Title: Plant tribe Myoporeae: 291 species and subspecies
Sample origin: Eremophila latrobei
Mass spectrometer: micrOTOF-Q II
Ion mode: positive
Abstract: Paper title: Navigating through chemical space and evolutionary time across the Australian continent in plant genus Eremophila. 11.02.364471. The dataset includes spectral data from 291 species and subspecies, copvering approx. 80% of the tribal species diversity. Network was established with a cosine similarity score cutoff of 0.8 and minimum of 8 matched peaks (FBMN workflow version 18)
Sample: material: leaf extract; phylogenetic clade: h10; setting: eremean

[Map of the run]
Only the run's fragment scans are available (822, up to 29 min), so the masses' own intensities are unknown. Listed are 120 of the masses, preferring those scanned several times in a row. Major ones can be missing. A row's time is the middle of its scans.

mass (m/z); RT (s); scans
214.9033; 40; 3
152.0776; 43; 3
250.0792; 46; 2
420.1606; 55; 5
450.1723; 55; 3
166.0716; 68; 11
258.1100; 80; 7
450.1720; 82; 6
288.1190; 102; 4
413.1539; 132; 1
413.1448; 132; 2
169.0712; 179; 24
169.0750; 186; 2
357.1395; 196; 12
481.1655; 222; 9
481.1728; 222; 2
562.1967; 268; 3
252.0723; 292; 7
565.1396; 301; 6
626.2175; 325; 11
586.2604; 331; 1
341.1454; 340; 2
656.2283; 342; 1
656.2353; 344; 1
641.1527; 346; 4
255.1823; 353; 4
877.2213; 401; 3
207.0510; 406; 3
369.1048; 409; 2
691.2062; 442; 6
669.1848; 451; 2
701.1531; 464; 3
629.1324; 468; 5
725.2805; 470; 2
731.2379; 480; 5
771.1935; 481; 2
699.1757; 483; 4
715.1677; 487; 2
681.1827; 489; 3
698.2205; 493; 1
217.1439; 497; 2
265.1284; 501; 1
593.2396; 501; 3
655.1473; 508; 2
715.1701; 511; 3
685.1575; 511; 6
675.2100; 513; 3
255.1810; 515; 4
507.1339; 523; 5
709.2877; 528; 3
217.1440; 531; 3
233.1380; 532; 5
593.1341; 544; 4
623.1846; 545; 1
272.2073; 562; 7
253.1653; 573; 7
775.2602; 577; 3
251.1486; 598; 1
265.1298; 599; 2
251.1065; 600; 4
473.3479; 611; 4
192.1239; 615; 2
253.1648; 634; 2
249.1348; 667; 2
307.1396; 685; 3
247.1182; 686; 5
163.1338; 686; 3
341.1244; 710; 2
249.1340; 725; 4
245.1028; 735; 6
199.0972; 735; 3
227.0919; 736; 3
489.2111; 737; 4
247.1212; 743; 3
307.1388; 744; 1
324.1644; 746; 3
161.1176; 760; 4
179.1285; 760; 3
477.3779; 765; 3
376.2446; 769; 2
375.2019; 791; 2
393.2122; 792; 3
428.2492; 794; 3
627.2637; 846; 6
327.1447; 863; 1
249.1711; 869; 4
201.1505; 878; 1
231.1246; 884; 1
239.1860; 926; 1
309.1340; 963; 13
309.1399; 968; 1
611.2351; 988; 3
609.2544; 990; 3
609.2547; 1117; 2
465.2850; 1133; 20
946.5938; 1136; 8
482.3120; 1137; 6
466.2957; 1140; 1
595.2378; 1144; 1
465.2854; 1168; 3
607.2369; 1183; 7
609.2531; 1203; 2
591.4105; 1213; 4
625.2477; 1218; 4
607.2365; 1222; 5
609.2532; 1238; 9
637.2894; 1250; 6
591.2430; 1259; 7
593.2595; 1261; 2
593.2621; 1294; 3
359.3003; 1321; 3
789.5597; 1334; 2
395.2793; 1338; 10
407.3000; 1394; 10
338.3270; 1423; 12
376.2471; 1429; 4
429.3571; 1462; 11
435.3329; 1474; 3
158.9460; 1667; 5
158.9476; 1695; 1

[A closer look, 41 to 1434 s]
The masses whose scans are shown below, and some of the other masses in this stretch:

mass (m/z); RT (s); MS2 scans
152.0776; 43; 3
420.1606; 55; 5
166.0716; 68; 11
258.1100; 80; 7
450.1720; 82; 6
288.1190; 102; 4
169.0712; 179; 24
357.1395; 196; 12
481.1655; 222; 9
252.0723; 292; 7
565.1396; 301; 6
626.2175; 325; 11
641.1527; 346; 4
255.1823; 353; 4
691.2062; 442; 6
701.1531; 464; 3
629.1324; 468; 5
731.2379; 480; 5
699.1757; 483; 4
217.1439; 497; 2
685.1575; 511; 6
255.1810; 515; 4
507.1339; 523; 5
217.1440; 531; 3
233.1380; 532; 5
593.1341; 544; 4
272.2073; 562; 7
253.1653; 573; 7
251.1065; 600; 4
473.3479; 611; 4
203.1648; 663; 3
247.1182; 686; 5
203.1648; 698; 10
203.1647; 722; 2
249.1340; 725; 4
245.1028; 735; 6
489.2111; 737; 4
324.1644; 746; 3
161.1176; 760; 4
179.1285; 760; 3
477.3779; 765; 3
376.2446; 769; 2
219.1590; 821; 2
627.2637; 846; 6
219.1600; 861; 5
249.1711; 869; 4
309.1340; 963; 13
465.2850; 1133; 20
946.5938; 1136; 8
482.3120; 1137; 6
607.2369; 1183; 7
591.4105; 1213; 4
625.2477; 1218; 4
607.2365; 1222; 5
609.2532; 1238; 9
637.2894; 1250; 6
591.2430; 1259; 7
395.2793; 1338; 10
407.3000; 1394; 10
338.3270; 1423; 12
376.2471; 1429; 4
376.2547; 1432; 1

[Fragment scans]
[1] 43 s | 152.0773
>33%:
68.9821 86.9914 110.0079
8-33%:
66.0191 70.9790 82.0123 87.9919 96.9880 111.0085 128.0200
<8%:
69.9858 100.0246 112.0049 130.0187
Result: Likely magnesium adduct ion: MgC6H12N2O+. (p = 0.53)

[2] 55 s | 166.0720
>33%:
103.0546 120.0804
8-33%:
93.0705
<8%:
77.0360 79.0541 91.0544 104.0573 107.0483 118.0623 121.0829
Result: Best ion formula, uncertain: C6H8N5O+. This spectrum alone may not be enough to confirm it. Much of the strong signal is not assigned to this ion.

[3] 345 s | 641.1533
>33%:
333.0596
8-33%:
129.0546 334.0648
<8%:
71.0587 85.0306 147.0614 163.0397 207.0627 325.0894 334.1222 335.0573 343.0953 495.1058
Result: Best ion formula, uncertain: C31H29O15+. (p = 0.77).
Assigned peaks: 495.1058 = C29H19O8+; 333.0596 = C16H13O8+; 207.0627 = C11H11O4+; 163.0397 = C9H7O3+; 129.0546 = C6H9O3+

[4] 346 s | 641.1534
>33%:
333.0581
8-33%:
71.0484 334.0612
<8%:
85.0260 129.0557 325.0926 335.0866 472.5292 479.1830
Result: Best ion formula, uncertain: C31H29O15+. (p = 0.77).
Assigned peaks: 325.0926 = C15H17O8+; 129.0557 = C6H9O3+; 71.0484 = C4H7O+

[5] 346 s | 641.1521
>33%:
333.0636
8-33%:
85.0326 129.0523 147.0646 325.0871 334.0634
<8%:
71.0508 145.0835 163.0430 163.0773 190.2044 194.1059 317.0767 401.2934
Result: Best ion formula, uncertain: C31H29O15+. (p = 0.77).
Assigned peaks: 325.0871 = C22H13O3+; 147.0646 = C6H11O4+; 71.0508 = C4H7O+

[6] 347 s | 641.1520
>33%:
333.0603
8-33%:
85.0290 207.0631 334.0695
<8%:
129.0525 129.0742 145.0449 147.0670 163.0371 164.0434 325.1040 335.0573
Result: Best ion formula, uncertain: C31H29O15+. (p = 0.77).
Assigned peaks: 333.0603 = C16H13O8+; 207.0631 = C11H11O4+; 163.0371 = C9H7O3+; 85.0290 = C4H5O2+

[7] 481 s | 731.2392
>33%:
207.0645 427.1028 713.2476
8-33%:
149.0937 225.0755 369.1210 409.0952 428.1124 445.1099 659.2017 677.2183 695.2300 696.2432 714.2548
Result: Best ion formula, uncertain: C32H43O19+. (p = 0.60).
Assigned peaks: 659.2017 = C32H35O15+; 445.1099 = C22H21O10+; 427.1028 = C15H23O14+; 409.0952 = C15H21O13+; 369.1210 = C17H21O9+; 225.0755 = C11H13O5+; 207.0645 = C11H11O4+

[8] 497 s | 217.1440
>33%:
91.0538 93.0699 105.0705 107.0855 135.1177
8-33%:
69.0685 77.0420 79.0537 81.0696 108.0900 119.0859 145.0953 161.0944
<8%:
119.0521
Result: Best ion formula, uncertain: C11H21O4+. (p = 0.67).
Assigned peaks: 135.1177 = C10H15+; 119.0859 = C9H11+; 107.0855 = C8H11+; 105.0705 = C8H9+; 93.0699 = C7H9+; 91.0538 = C7H7+; 81.0696 = C6H9+; 79.0537 = C6H7+; 69.0685 = C5H9+

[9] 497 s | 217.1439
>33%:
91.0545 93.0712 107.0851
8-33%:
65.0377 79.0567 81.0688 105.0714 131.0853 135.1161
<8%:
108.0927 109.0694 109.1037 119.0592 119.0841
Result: Best ion formula, uncertain: C11H21O4+. (p = 0.67).
Assigned peaks: 135.1161 = C10H15+; 131.0853 = C10H11+; 119.0841 = C9H11+; 107.0851 = C8H11+; 105.0714 = C8H9+; 93.0712 = C7H9+; 91.0545 = C7H7+; 81.0688 = C6H9+; 65.0377 = C5H5+

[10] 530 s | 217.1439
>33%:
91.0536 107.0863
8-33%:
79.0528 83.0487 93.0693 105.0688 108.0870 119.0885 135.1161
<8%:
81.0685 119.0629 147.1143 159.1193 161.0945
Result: Best ion formula, uncertain: C11H21O4+. (p = 0.67).
Assigned peaks: 135.1161 = C10H15+; 107.0863 = C8H11+; 105.0688 = C8H9+; 93.0693 = C7H9+; 91.0536 = C7H7+; 83.0487 = C5H7O+; 81.0685 = C6H9+; 79.0528 = C6H7+

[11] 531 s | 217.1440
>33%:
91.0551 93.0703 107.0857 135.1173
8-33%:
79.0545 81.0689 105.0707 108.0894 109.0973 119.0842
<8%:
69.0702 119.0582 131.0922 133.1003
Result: Best ion formula, uncertain: C11H21O4+. (p = 0.67).
Assigned peaks: 135.1173 = C10H15+; 133.1003 = C10H13+; 119.0842 = C9H11+; 107.0857 = C8H11+; 105.0707 = C8H9+; 93.0703 = C7H9+; 91.0551 = C7H7+; 81.0689 = C6H9+; 79.0545 = C6H7+; 69.0702 = C5H9+

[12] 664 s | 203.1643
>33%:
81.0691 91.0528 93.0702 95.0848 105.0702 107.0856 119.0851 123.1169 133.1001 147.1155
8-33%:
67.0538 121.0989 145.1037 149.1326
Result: The ion is C11H23O3+. This scan alone may not settle the call. (p = 0.97).
Assigned peaks: 149.1326 = C11H17+ (loss of 3 H2O); 133.1001 = C10H13+; 123.1169 = C9H15+; 119.0851 = C9H11+; 107.0856 = C8H11+; 105.0702 = C8H9+; 95.0848 = C7H11+; 93.0702 = C7H9+; 91.0528 = C7H7+; 81.0691 = C6H9+; 67.0538 = C5H7+

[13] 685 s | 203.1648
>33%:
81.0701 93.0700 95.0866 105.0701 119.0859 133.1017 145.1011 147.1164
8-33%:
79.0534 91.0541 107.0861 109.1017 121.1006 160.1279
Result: The ion is C11H23O3+. This scan alone may not settle the call. (p = 0.96).
Assigned peaks: 133.1017 = C10H13+; 121.1006 = C9H13+; 119.0859 = C9H11+; 109.1017 = C8H13+; 107.0861 = C8H11+; 105.0701 = C8H9+; 95.0866 = C7H11+; 93.0700 = C7H9+; 91.0541 = C7H7+; 81.0701 = C6H9+; 79.0534 = C6H7+

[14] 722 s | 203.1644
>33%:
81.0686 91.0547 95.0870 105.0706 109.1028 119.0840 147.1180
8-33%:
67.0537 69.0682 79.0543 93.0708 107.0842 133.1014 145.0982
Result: The ion is C11H23O3+. This scan alone may not settle the call. (p = 0.93).
Assigned peaks: 133.1014 = C10H13+; 119.0840 = C9H11+; 109.1028 = C8H13+; 107.0842 = C8H11+; 105.0706 = C8H9+; 95.0870 = C7H11+; 93.0708 = C7H9+; 91.0547 = C7H7+; 81.0686 = C6H9+; 79.0543 = C6H7+; 69.0682 = C5H9+; 67.0537 = C5H7+

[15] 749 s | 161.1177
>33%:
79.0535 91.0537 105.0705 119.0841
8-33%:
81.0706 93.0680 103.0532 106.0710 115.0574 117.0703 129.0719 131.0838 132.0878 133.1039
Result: Best ion formula, uncertain: C8H17O3+. This scan alone may not settle the call.

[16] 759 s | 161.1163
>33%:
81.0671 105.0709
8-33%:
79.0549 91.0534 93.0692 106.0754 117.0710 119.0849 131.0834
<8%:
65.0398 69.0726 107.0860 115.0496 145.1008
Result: Ion C8H17O3+, likely [M+H]+ of C8H16O3; structure open.

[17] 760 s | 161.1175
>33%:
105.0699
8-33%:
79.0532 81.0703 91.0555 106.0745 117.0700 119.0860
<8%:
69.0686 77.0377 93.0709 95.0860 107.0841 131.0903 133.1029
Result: The ion is C8H17O3+. This scan alone may not settle the call.

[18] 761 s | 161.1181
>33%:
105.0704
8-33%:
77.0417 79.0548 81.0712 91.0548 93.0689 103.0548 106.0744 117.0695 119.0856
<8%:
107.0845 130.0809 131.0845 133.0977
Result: Ion C8H17O3+, likely [M+H]+ of C8H16O3; structure open.

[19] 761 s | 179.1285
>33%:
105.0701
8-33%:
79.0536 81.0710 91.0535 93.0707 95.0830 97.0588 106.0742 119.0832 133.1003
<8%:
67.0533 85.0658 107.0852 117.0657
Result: Best ion formula, uncertain: C8H19O4+. This ion alone may not settle the call.

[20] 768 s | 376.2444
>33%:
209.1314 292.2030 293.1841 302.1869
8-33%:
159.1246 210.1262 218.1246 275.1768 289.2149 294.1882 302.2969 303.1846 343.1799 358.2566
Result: Best ion formula, uncertain: C22H34NO4+. This scan alone may not settle the call. (p = 0.83).
Assigned peaks: 289.2149 = C19H29O2+ (loss of C3H5NO2); 275.1768 = C21H23+

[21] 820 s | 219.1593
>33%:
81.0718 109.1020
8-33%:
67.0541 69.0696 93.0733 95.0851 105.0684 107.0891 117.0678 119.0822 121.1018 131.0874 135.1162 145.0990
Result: Ion C11H23O4+, likely [M+H]+ of C11H22O4; structure open. (p = 0.81).
Assigned peaks: 135.1162 = C10H15+; 121.1018 = C9H13+; 109.1020 = C8H13+; 105.0684 = C8H9+; 95.0851 = C7H11+; 69.0696 = C5H9+; 67.0541 = C5H7+

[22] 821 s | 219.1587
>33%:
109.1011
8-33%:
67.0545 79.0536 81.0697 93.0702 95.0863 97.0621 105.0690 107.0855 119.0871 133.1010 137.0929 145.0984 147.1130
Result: Ion C11H23O4+, likely [M+H]+ of C11H22O4; structure open. (p = 0.80).
Assigned peaks: 133.1010 = C10H13+; 119.0871 = C9H11+; 109.1011 = C8H13+; 107.0855 = C8H11+; 105.0690 = C8H9+; 95.0863 = C7H11+; 93.0702 = C7H9+; 81.0697 = C6H9+; 79.0536 = C6H7+; 67.0545 = C5H7+

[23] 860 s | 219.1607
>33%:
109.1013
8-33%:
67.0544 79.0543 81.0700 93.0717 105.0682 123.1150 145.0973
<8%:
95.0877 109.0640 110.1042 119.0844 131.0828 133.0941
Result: Ion C11H23O4+, likely [M+H]+ of C11H22O4; structure open. (p = 0.83).
Assigned peaks: 123.1150 = C9H15+; 119.0844 = C9H11+; 109.1013 = C8H13+; 109.0640 = C7H9O+; 105.0682 = C8H9+; 81.0700 = C6H9+; 79.0543 = C6H7+; 67.0544 = C5H7+

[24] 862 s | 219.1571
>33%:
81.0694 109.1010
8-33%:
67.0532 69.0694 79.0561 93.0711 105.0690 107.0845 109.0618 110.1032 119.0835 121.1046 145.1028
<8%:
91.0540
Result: Ion C11H23O4+, likely [M+H]+ of C11H22O4; structure open. (p = 0.83).
Assigned peaks: 109.1010 = C8H13+; 107.0845 = C8H11+; 105.0690 = C8H9+; 93.0711 = C7H9+; 91.0540 = C7H7+; 81.0694 = C6H9+; 69.0694 = C5H9+; 67.0532 = C5H7+

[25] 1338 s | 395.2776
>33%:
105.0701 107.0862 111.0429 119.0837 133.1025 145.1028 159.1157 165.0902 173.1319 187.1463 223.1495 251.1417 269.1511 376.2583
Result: Best ion formula, uncertain: C23H39O5+. (p = 0.89).
Assigned peaks: 187.1463 = C14H19+; 173.1319 = C13H17+; 165.0902 = C10H13O2+; 159.1157 = C12H15+; 145.1028 = C11H13+; 133.1025 = C10H13+; 119.0837 = C9H11+; 111.0429 = C6H7O2+; 107.0862 = C8H11+; 105.0701 = C8H9+

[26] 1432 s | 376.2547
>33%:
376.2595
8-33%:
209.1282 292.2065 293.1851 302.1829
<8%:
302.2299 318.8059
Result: Ion C21H34N3O3+, likely [M+H]+ of C21H33N3O3; structure open. This scan alone may not settle the call. (p = 0.81).
Assigned peaks: 376.2595 = C21H34N3O3+ (precursor); 302.1829 = C17H24N3O2+ (loss of C4H10O); 293.1851 = C16H25N2O3+ (loss of C5H9N); 209.1282 = C11H17N2O2+
Ranked candidates for C21H33N3O3 [M+H]+: CC(C)(C)C(=O)Nc1cc(NC(=O)C(C)(C)C)cc(NC(=O)C(C)(C)C)c1: 0.45; N-[3,5-bis(2-methylbutanoylamino)phenyl]-2-methylbutanamide, CCC(C)C(=O)Nc1cc(NC(=O)C(C)CC)cc(NC(=O)C(C)CC)c1: 0.08; CC(C)(C)C(=O)Nc1ccc(NC(=O)C(C)(C)C)c(NC(=O)C(C)(C)C)c1: 0.03; not listed: 0.44

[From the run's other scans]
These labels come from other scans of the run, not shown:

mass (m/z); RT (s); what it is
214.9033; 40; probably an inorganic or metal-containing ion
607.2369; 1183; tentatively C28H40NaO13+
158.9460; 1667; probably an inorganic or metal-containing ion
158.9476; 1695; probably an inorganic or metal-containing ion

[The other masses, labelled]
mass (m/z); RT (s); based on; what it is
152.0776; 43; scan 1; probably a magnesium adduct ion
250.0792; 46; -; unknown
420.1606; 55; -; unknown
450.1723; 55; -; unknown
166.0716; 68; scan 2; tentatively C6H8N5O+ (the spectrum may be mixed)
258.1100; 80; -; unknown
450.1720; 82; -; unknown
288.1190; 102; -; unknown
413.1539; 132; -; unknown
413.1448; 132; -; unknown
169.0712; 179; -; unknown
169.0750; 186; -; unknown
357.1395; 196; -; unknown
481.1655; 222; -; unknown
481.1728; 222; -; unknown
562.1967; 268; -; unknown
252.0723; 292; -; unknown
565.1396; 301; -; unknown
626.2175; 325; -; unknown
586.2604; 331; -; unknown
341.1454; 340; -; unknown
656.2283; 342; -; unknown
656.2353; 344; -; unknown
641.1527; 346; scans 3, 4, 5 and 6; tentatively C31H29O15+
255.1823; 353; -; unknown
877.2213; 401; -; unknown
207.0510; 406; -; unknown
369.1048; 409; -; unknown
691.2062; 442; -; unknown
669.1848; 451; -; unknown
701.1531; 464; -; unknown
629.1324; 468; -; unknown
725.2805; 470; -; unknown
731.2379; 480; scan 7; tentatively C32H43O19+
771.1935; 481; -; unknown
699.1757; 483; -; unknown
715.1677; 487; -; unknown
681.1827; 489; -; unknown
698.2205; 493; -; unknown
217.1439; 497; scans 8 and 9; tentatively C11H21O4+
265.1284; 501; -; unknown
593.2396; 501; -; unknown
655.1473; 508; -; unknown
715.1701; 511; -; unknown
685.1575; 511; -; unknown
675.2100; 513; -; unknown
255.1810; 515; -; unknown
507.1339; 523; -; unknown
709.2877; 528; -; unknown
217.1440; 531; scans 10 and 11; tentatively C11H21O4+
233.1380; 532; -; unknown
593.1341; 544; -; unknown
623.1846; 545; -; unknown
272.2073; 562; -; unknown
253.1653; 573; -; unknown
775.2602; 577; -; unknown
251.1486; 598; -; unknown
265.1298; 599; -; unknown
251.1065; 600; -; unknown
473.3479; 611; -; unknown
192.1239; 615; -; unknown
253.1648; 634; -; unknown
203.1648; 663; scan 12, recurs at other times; probably C11H23O3+ (perhaps background, or a peak's tail)
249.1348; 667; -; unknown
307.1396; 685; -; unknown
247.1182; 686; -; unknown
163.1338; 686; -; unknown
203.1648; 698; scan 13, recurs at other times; probably C11H23O3+ (perhaps background, or a peak's tail)
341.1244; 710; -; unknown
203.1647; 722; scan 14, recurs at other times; probably C11H23O3+ (perhaps background, or a peak's tail)
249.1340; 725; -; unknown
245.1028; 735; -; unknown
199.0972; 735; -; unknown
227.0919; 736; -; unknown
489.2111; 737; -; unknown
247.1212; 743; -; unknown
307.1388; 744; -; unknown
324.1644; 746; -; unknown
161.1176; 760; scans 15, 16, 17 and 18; probably C8H16O3 [M+H]+
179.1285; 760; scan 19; tentatively C8H19O4+
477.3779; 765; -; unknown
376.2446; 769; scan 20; tentatively C22H34NO4+
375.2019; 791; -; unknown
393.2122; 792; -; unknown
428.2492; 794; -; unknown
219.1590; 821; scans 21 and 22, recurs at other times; probably C11H22O4 [M+H]+ (perhaps background, or a peak's tail)
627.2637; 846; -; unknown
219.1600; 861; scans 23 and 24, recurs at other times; probably C11H22O4 [M+H]+ (perhaps background, or a peak's tail)
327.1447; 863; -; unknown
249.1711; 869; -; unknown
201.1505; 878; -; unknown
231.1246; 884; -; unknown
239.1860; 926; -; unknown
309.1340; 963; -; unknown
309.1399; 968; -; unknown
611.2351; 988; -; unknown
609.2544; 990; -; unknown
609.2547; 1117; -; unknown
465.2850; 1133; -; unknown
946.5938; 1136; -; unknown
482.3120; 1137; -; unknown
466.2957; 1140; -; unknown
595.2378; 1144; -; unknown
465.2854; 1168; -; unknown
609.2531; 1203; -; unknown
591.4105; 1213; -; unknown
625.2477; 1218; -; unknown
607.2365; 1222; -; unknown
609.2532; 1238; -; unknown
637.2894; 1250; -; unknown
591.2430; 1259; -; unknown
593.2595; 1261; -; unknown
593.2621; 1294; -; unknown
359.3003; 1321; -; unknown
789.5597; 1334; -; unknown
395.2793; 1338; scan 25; tentatively C23H39O5+
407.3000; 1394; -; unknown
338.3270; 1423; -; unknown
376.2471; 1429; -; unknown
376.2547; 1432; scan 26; probably C21H33N3O3 [M+H]+
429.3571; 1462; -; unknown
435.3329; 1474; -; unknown